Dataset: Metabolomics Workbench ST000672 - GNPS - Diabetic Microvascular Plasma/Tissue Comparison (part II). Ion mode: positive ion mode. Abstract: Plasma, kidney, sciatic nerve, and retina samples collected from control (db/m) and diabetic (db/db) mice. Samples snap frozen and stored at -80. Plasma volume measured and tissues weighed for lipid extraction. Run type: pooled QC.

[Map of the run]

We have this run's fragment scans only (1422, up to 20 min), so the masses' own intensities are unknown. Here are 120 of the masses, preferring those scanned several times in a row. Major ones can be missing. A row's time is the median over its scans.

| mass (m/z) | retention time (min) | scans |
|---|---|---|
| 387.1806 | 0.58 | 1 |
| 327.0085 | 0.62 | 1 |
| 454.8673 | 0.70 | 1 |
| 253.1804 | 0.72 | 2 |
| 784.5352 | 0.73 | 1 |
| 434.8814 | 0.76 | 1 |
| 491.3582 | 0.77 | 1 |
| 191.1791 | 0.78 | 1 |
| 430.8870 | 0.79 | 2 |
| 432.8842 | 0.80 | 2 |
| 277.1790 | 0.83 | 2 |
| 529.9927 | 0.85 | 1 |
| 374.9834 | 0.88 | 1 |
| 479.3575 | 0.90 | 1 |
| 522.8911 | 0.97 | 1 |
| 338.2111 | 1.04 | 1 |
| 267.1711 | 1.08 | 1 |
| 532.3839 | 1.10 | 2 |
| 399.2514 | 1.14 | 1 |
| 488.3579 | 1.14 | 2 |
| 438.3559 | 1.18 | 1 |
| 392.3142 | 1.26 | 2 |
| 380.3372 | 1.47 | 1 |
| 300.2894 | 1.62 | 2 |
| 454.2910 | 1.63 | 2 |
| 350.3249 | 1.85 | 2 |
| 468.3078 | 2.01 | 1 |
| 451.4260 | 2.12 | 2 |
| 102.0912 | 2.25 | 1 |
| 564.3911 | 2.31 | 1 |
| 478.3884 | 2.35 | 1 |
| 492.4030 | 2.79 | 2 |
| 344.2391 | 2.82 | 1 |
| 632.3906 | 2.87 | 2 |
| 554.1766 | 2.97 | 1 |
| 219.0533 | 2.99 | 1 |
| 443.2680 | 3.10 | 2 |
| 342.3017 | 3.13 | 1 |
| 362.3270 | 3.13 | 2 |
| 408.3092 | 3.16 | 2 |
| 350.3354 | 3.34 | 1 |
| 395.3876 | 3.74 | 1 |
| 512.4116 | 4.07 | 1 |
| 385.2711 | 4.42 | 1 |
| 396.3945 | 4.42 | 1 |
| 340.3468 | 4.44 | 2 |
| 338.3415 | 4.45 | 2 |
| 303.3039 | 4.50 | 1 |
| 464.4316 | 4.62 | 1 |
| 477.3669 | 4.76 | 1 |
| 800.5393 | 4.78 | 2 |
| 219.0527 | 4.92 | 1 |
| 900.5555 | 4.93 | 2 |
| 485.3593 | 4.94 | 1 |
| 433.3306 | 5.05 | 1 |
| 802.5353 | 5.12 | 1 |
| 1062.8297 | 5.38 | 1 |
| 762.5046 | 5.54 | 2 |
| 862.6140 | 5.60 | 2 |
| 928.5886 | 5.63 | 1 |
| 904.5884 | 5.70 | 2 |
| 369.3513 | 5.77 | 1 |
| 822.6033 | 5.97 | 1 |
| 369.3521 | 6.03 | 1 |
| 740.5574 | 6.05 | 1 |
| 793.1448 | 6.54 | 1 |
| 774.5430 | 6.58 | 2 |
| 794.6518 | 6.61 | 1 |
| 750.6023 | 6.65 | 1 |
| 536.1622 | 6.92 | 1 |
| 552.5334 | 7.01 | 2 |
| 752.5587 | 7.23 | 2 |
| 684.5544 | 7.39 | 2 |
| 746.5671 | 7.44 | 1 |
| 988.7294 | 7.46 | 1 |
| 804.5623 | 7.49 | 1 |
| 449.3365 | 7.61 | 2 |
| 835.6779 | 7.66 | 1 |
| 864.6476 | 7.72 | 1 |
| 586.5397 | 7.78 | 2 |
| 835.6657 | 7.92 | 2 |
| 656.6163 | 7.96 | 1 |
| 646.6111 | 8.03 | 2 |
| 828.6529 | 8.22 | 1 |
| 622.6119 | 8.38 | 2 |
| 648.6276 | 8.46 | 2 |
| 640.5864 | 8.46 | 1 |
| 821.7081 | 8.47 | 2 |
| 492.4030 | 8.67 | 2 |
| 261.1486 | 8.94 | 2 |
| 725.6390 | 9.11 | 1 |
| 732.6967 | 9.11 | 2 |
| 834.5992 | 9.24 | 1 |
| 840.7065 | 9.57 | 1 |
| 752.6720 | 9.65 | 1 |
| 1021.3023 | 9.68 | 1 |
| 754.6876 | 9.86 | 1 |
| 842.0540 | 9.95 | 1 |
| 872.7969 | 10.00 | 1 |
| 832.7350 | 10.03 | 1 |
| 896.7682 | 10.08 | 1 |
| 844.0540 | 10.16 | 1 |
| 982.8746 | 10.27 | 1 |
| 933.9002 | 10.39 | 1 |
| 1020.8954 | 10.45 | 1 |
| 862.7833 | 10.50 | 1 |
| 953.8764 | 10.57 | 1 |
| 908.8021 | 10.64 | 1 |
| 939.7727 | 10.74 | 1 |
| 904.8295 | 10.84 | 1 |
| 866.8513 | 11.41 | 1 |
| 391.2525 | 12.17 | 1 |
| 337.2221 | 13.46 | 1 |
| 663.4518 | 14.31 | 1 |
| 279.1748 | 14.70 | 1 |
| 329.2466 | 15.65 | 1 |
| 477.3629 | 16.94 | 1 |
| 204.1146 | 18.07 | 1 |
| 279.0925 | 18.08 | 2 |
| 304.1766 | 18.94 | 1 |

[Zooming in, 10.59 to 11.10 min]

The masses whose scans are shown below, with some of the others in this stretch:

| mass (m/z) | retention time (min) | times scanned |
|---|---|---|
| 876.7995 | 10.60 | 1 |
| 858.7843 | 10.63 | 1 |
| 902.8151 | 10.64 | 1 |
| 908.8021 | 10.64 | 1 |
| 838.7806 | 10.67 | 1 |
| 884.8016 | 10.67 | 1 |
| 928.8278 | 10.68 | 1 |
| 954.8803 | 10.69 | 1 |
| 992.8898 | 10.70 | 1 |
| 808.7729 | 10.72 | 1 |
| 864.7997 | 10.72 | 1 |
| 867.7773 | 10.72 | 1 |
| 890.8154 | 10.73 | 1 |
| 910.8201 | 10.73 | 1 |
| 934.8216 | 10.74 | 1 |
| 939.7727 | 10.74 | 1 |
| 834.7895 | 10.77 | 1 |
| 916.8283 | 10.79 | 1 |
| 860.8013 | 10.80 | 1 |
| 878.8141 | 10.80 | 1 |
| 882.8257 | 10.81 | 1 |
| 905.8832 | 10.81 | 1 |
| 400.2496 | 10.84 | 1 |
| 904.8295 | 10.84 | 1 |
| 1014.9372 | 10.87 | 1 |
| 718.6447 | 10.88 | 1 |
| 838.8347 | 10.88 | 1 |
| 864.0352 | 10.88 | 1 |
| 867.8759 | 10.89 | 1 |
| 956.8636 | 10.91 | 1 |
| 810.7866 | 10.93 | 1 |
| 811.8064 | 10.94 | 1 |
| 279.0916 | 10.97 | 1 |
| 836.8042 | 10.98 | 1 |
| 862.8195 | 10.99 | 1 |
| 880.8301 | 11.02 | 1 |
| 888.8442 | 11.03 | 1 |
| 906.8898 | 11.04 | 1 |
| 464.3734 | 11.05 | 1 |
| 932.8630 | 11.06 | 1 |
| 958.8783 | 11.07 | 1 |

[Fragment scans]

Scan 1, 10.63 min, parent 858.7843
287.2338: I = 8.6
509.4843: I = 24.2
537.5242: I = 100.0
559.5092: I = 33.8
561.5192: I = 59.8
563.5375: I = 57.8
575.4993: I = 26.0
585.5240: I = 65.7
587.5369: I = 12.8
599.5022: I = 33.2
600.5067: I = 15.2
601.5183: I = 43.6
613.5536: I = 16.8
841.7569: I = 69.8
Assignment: Composition C55H104NO5+; not identified further.
Peaks: 613.5536 = C41H73O3+; 601.5183 = C39H69O4+; 587.5369 = C39H71O3+; 585.5240 = C39H69O3+; 563.5375 = C37H71O3+; 559.5092 = C37H67O3+; 537.5242 = C35H69O3+

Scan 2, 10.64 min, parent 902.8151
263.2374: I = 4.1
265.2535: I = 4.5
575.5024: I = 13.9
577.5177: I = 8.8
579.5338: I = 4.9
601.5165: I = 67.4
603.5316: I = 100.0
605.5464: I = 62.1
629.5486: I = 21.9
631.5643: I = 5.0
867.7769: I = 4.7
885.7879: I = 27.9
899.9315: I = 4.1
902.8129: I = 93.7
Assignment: Lipid: TG 54:3 (C57H104O6, [M+NH4]+).
Peaks: 902.8129 = C57H108NO6+ precursor; 885.7879 = C57H105O6+; 867.7769 = C57H103O5+; 631.5643 = C41H75O4+; 629.5486 = C41H73O4+; 603.5316 = C39H71O4+; 601.5165 = C39H69O4+; 579.5338 = C37H71O4+; 577.5177 = C37H69O4+; 575.5024 = C37H67O4+; 265.2535 = C18H33O+; 263.2374 = C18H31O+

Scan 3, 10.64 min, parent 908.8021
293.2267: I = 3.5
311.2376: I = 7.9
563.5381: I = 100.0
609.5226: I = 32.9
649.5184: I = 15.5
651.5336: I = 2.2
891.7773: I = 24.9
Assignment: Likely formula C59H102O5 ([M+NH4]+, ion C59H106NO5+). Likely class: Glycerolipids.
Peaks: 891.7773 = C59H103O5+; 609.5226 = C41H69O3+; 563.5381 = C37H71O3+; 311.2376 = C22H31O+

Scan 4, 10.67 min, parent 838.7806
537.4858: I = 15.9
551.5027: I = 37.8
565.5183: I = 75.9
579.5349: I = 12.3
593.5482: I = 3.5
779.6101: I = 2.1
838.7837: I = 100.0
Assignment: Level 3: TG 49:0 | C52H100O6 | [M+NH4]+. Only the total of carbons and double bonds is known.
Peaks: 838.7837 = C52H104NO6+ precursor; 593.5482 = C38H73O4+; 579.5349 = C37H71O4+; 565.5183 = C36H69O4+; 551.5027 = C35H67O4+; 537.4858 = C34H65O4+

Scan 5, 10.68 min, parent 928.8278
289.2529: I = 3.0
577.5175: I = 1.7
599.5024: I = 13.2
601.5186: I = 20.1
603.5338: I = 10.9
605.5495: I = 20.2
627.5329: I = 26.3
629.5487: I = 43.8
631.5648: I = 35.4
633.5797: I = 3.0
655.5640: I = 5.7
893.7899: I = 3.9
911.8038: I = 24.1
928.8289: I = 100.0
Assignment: [M+NH4]+ of TG 56:4, C59H106O6 (rule-based lipid annotation). Sum composition; the individual chains are not resolved.
Peaks: 928.8289 = C59H110NO6+ precursor; 911.8038 = C59H107O6+; 655.5640 = C43H75O4+; 633.5797 = C41H77O4+; 631.5648 = C41H75O4+; 629.5487 = C41H73O4+; 627.5329 = C41H71O4+; 605.5495 = C39H73O4+; 603.5338 = C39H71O4+; 601.5186 = C39H69O4+; 599.5024 = C39H67O4+; 289.2529 = C20H33O+

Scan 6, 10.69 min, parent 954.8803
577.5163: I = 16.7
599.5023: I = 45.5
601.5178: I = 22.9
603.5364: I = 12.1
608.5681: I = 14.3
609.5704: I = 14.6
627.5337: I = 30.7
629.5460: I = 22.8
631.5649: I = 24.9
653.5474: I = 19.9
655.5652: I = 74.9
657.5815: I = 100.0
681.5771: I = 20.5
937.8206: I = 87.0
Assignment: Ion formula probably C62H116NO5+. This ion alone may not settle the call.
Peaks: 657.5815 = C43H77O4+; 655.5652 = C43H75O4+; 631.5649 = C41H75O4+; 627.5337 = C41H71O4+; 603.5364 = C39H71O4+; 601.5178 = C39H69O4+; 599.5023 = C39H67O4+; 577.5163 = C37H69O4+

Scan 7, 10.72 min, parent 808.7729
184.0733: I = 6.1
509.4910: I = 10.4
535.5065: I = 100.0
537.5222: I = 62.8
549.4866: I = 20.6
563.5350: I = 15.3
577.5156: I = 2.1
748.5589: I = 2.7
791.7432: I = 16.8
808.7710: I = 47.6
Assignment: Likely formula C51H98O5 ([M+NH4]+, ion C51H102NO5+). Likely class: Glycerolipids.
Peaks: 808.7710 = C51H102NO5+ precursor; 537.5222 = C35H69O3+; 535.5065 = C35H67O3+; 509.4910 = C33H65O3+

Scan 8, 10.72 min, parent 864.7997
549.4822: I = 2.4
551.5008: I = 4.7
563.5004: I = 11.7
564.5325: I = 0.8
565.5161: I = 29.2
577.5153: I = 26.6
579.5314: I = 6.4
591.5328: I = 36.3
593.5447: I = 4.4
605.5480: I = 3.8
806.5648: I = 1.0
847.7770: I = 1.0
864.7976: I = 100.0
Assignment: triacylglycerol; TG 51:1; C54H102O6; [M+NH4]+. Sum composition; the individual chains are not resolved.
Peaks: 864.7976 = C54H106NO6+ precursor; 605.5480 = C39H73O4+; 591.5328 = C38H71O4+; 579.5314 = C37H71O4+; 565.5161 = C36H69O4+; 563.5004 = C36H67O4+; 551.5008 = C35H67O4+

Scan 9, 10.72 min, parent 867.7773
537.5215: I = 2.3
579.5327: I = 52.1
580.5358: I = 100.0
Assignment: Comes out with scan 2, and together they fit one molecule, C57H104O6, as [M+NH4]+ there and [M+H-H2O]+ here. So this ion is probably C57H103O5+.

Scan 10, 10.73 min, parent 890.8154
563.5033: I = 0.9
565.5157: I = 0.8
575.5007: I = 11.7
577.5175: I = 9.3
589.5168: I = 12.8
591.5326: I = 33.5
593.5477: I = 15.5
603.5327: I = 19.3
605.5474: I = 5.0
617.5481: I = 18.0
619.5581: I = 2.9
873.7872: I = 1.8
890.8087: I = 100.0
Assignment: triacylglycerol; TG 53:2; C56H104O6; [M+NH4]+.
Peaks: 890.8087 = C56H108NO6+ precursor; 873.7872 = C56H105O6+; 617.5481 = C40H73O4+; 605.5474 = C39H73O4+; 603.5327 = C39H71O4+; 593.5477 = C38H73O4+; 591.5326 = C38H71O4+; 589.5168 = C38H69O4+; 577.5175 = C37H69O4+; 575.5007 = C37H67O4+

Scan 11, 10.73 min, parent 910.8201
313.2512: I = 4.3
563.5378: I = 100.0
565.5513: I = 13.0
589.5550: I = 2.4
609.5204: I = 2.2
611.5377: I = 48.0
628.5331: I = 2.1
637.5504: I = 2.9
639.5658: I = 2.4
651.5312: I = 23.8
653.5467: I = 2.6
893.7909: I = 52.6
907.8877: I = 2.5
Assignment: Ion formula probably C59H108NO5+.
Peaks: 893.7909 = C59H105O5+; 611.5377 = C41H71O3+; 563.5378 = C37H71O3+; 313.2512 = C22H33O+

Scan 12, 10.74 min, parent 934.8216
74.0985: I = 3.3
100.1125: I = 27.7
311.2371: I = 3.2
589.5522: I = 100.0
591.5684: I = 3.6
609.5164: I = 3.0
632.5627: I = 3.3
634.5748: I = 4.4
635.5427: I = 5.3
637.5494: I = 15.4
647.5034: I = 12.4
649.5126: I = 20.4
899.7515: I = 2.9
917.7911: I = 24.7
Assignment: Composition C61H108NO5+; not identified further. Likely class: Glycerolipids.
Peaks: 917.7911 = C61H105O5+; 635.5427 = C43H71O3+; 634.5748 = C40H76NO4+; 589.5522 = C39H73O3+

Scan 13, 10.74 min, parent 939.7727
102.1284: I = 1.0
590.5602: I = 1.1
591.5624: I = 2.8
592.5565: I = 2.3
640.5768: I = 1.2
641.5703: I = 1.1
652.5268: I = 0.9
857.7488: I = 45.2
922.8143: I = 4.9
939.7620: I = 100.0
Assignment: Ion formula probably C61H104NaO5+.

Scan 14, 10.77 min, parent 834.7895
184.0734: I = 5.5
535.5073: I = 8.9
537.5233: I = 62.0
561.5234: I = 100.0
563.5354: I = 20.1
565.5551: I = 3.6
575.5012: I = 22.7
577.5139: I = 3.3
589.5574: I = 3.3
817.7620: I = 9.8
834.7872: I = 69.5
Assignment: Likely formula C53H100O5 ([M+NH4]+, ion C53H104NO5+).
Peaks: 834.7872 = C53H104NO5+ precursor; 817.7620 = C53H101O5+; 561.5234 = C37H69O3+; 537.5233 = C35H69O3+; 535.5073 = C35H67O3+

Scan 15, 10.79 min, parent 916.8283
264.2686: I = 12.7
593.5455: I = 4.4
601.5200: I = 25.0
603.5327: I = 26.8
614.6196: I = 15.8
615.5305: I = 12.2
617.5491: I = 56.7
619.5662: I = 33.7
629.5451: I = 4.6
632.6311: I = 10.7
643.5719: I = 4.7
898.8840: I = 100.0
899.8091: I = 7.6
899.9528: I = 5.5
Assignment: triacylglycerol; TG 55:3; C58H106O6; [M+NH4]+. Sum composition; the individual chains are not resolved.
Peaks: 899.8091 = C58H107O6+; 632.6311 = C42H82NO2+; 619.5662 = C40H75O4+; 617.5491 = C40H73O4+; 603.5327 = C39H71O4+; 601.5200 = C39H69O4+; 264.2686 = C18H34N+

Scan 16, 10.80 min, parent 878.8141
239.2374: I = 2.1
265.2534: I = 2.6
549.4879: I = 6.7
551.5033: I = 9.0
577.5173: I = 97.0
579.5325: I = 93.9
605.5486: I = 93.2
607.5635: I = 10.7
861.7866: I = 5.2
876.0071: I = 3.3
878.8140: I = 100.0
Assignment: Level 3: TG 52:1 | C55H104O6 | [M+NH4]+. Only the total of carbons and double bonds is known.
Peaks: 878.8140 = C55H108NO6+ precursor; 861.7866 = C55H105O6+; 607.5635 = C39H75O4+; 605.5486 = C39H73O4+; 579.5325 = C37H71O4+; 577.5173 = C37H69O4+; 551.5033 = C35H67O4+; 549.4879 = C35H65O4+

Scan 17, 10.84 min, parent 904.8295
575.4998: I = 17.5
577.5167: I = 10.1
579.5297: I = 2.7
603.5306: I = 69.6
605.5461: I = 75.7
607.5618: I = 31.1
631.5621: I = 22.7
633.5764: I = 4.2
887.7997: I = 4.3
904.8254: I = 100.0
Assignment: Lipid: TG 54:2 (C57H106O6, [M+NH4]+).
Peaks: 904.8254 = C57H110NO6+ precursor; 577.5167 = C37H69O4+

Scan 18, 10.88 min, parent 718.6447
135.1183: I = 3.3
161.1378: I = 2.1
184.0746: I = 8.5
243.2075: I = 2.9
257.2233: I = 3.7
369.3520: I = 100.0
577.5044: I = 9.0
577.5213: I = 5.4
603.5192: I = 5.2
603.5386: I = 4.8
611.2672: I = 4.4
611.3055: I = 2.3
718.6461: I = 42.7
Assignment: [M+NH4]+ of CE 22:4, C49H80O2 (rule-based lipid annotation). The chain is known only by its carbons and double bonds.
Peaks: 718.6461 = C49H84NO2+ precursor; 369.3520 = C27H45+

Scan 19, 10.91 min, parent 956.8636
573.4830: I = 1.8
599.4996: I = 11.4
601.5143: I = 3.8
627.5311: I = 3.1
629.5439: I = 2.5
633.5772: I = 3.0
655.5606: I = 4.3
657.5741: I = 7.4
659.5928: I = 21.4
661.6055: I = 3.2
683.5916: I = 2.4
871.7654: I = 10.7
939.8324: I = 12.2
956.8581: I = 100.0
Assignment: Composition C61H114NO6+; not identified further. This scan alone may not settle the call.

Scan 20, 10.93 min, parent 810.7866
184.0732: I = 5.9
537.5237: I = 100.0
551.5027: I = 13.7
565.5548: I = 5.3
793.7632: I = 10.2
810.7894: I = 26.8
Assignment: Ion formula probably C51H104NO5+.
Peaks: 810.7894 = C51H104NO5+ precursor; 793.7632 = C51H101O5+; 565.5548 = C37H73O3+; 537.5237 = C35H69O3+

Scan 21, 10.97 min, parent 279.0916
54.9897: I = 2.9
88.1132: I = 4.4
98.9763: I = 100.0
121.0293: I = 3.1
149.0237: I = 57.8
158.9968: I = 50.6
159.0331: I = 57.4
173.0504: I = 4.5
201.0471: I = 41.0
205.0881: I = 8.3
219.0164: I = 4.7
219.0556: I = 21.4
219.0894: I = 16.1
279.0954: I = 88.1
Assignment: Reads as metal adduct ion.

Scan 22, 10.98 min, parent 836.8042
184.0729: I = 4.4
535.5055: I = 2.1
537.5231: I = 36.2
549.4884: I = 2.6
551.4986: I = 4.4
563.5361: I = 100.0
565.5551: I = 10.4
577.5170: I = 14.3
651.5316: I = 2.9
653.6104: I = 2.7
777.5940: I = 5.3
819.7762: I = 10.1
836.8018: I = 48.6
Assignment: Ion formula probably C53H106NO5+. This ion alone may not settle the call.

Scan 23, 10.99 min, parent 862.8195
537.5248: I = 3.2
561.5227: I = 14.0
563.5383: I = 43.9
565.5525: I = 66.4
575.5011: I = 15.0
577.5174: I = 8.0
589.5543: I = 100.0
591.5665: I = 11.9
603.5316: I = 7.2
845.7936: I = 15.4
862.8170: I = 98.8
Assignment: [M+NH4]+ of C55H104O5. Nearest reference: TG O-52:2; the fit is partial. Class: ether triacylglycerol.
Peaks: 862.8170 = C55H108NO5+ precursor; 589.5543 = C39H73O3+; 577.5174 = C37H69O4+; 563.5383 = C37H71O3+; 561.5227 = C37H69O3+

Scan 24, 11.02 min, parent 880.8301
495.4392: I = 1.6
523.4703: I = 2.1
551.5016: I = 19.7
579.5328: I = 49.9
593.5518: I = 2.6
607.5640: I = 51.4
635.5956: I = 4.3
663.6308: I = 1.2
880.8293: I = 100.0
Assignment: triacylglycerol; TG 52:0; C55H106O6; [M+NH4]+. Sum composition; the individual chains are not resolved.
Peaks: 880.8293 = C55H110NO6+ precursor; 635.5956 = C41H79O4+; 607.5640 = C39H75O4+; 593.5518 = C38H73O4+; 579.5328 = C37H71O4+; 551.5016 = C35H67O4+; 523.4703 = C33H63O4+

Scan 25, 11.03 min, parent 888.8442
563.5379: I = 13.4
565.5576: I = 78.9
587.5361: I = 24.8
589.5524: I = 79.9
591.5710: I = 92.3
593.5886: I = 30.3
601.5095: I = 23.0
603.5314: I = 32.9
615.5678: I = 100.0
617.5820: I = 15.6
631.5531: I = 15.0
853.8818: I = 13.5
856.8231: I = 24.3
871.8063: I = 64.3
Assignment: Ion formula probably C57H110NO5+.
Peaks: 871.8063 = C57H107O5+; 631.5531 = C40H73NO4+•; 615.5678 = C41H75O3+; 603.5314 = C39H71O4+; 593.5886 = C39H77O3+; 591.5710 = C39H75O3+; 589.5524 = C39H73O3+; 565.5576 = C37H73O3+; 563.5379 = C37H71O3+

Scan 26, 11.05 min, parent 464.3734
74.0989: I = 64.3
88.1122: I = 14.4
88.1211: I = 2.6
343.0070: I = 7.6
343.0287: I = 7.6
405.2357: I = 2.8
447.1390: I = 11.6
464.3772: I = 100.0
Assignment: Ion formula probably C28H50NO4+. This scan alone may not settle the call.

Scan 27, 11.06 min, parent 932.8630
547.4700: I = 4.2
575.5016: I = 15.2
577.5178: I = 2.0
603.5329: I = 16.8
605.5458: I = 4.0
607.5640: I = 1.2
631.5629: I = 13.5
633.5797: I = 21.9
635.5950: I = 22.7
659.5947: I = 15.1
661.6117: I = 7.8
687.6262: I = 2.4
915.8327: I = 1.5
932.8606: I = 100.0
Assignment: Lipid: TG 56:2 (C59H110O6, [M+NH4]+). Only the total of carbons and double bonds is known.
Peaks: 932.8606 = C59H114NO6+ precursor; 915.8327 = C59H111O6+; 687.6262 = C45H83O4+; 661.6117 = C43H81O4+; 659.5947 = C43H79O4+; 635.5950 = C41H79O4+; 633.5797 = C41H77O4+; 631.5629 = C41H75O4+; 607.5640 = C39H75O4+; 603.5329 = C39H71O4+; 577.5178 = C37H69O4+; 575.5016 = C37H67O4+; 547.4700 = C35H63O4+

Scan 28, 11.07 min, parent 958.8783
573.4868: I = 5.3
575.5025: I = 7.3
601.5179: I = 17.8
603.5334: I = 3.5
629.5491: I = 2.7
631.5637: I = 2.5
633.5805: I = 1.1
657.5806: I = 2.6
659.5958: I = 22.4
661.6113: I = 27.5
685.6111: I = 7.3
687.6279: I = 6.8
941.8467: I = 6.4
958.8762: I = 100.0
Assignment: Composition C61H116NO6+; not identified further. Likely class: Glycerolipids.
Peaks: 958.8762 = C61H116NO6+ precursor; 687.6279 = C45H83O4+; 685.6111 = C45H81O4+; 661.6113 = C43H81O4+; 659.5958 = C43H79O4+; 657.5806 = C43H77O4+; 633.5805 = C41H77O4+; 631.5637 = C41H75O4+; 629.5491 = C41H73O4+; 603.5334 = C39H71O4+; 601.5179 = C39H69O4+; 575.5025 = C37H67O4+; 573.4868 = C37H65O4+

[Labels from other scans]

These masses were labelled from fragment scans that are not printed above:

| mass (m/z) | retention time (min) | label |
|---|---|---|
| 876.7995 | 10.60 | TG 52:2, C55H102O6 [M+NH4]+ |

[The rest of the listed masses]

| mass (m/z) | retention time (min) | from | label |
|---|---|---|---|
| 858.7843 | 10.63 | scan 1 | C55H104NO5+ |
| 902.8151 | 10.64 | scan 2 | TG 54:3, C57H104O6 [M+NH4]+ |
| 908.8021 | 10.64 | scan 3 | probably C59H102O5 [M+NH4]+ |
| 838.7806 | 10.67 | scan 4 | TG 49:0, C52H100O6 [M+NH4]+ |
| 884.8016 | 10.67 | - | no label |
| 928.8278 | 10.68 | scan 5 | TG 56:4, C59H106O6 [M+NH4]+ |
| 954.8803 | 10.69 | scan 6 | tentatively C62H116NO5+ |
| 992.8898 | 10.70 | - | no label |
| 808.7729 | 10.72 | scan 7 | probably C51H98O5 [M+NH4]+ |
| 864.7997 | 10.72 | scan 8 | TG 51:1, C54H102O6 [M+NH4]+ |
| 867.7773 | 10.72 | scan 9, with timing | probably [M+H-H2O]+ of the molecule that gives 902.8151 (TG 54:3) |
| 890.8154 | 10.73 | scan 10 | TG 53:2, C56H104O6 [M+NH4]+ |
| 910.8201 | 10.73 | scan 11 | tentatively C59H108NO5+ |
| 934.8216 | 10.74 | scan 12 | C61H108NO5+ |
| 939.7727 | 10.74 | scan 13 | tentatively C61H104NaO5+ |
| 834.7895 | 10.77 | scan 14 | probably C53H100O5 [M+NH4]+ |
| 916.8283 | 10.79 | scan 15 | TG 55:3, C58H106O6 [M+NH4]+ |
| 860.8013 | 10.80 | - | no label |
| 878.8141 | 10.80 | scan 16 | TG 52:1, C55H104O6 [M+NH4]+ |
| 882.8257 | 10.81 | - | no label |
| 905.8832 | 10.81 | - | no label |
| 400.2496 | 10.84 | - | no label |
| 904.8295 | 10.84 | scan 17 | TG 54:2, C57H106O6 [M+NH4]+ |
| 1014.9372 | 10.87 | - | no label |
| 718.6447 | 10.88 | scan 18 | CE 22:4, C49H80O2 [M+NH4]+ |
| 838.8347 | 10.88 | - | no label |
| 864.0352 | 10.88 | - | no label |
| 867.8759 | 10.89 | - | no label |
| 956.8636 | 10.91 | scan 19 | probably C61H114NO6+ |
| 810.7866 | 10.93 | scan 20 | tentatively C51H104NO5+ |
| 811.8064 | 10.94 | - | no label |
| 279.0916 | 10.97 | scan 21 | probably a metal adduct ion |
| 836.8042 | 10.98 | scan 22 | tentatively C53H106NO5+ |
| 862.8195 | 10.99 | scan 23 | tentatively TG O-52:2 or an isomer, C55H104O5 [M+NH4]+ |
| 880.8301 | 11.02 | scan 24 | TG 52:0, C55H106O6 [M+NH4]+ |
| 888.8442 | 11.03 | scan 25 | tentatively C57H110NO5+ |
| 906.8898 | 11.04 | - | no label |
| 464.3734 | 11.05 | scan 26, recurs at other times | tentatively C28H50NO4+ (perhaps background, or a peak's tail) |
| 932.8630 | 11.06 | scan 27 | TG 56:2, C59H110O6 [M+NH4]+ |
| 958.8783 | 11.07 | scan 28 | C61H116NO6+ |

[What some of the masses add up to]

- At 10.64 min, 2 masses probably come from one molecule, TG 54:3 (C57H104O6): 902.8151 [M+NH4]+ and 867.7773 [M+H-H2O]+.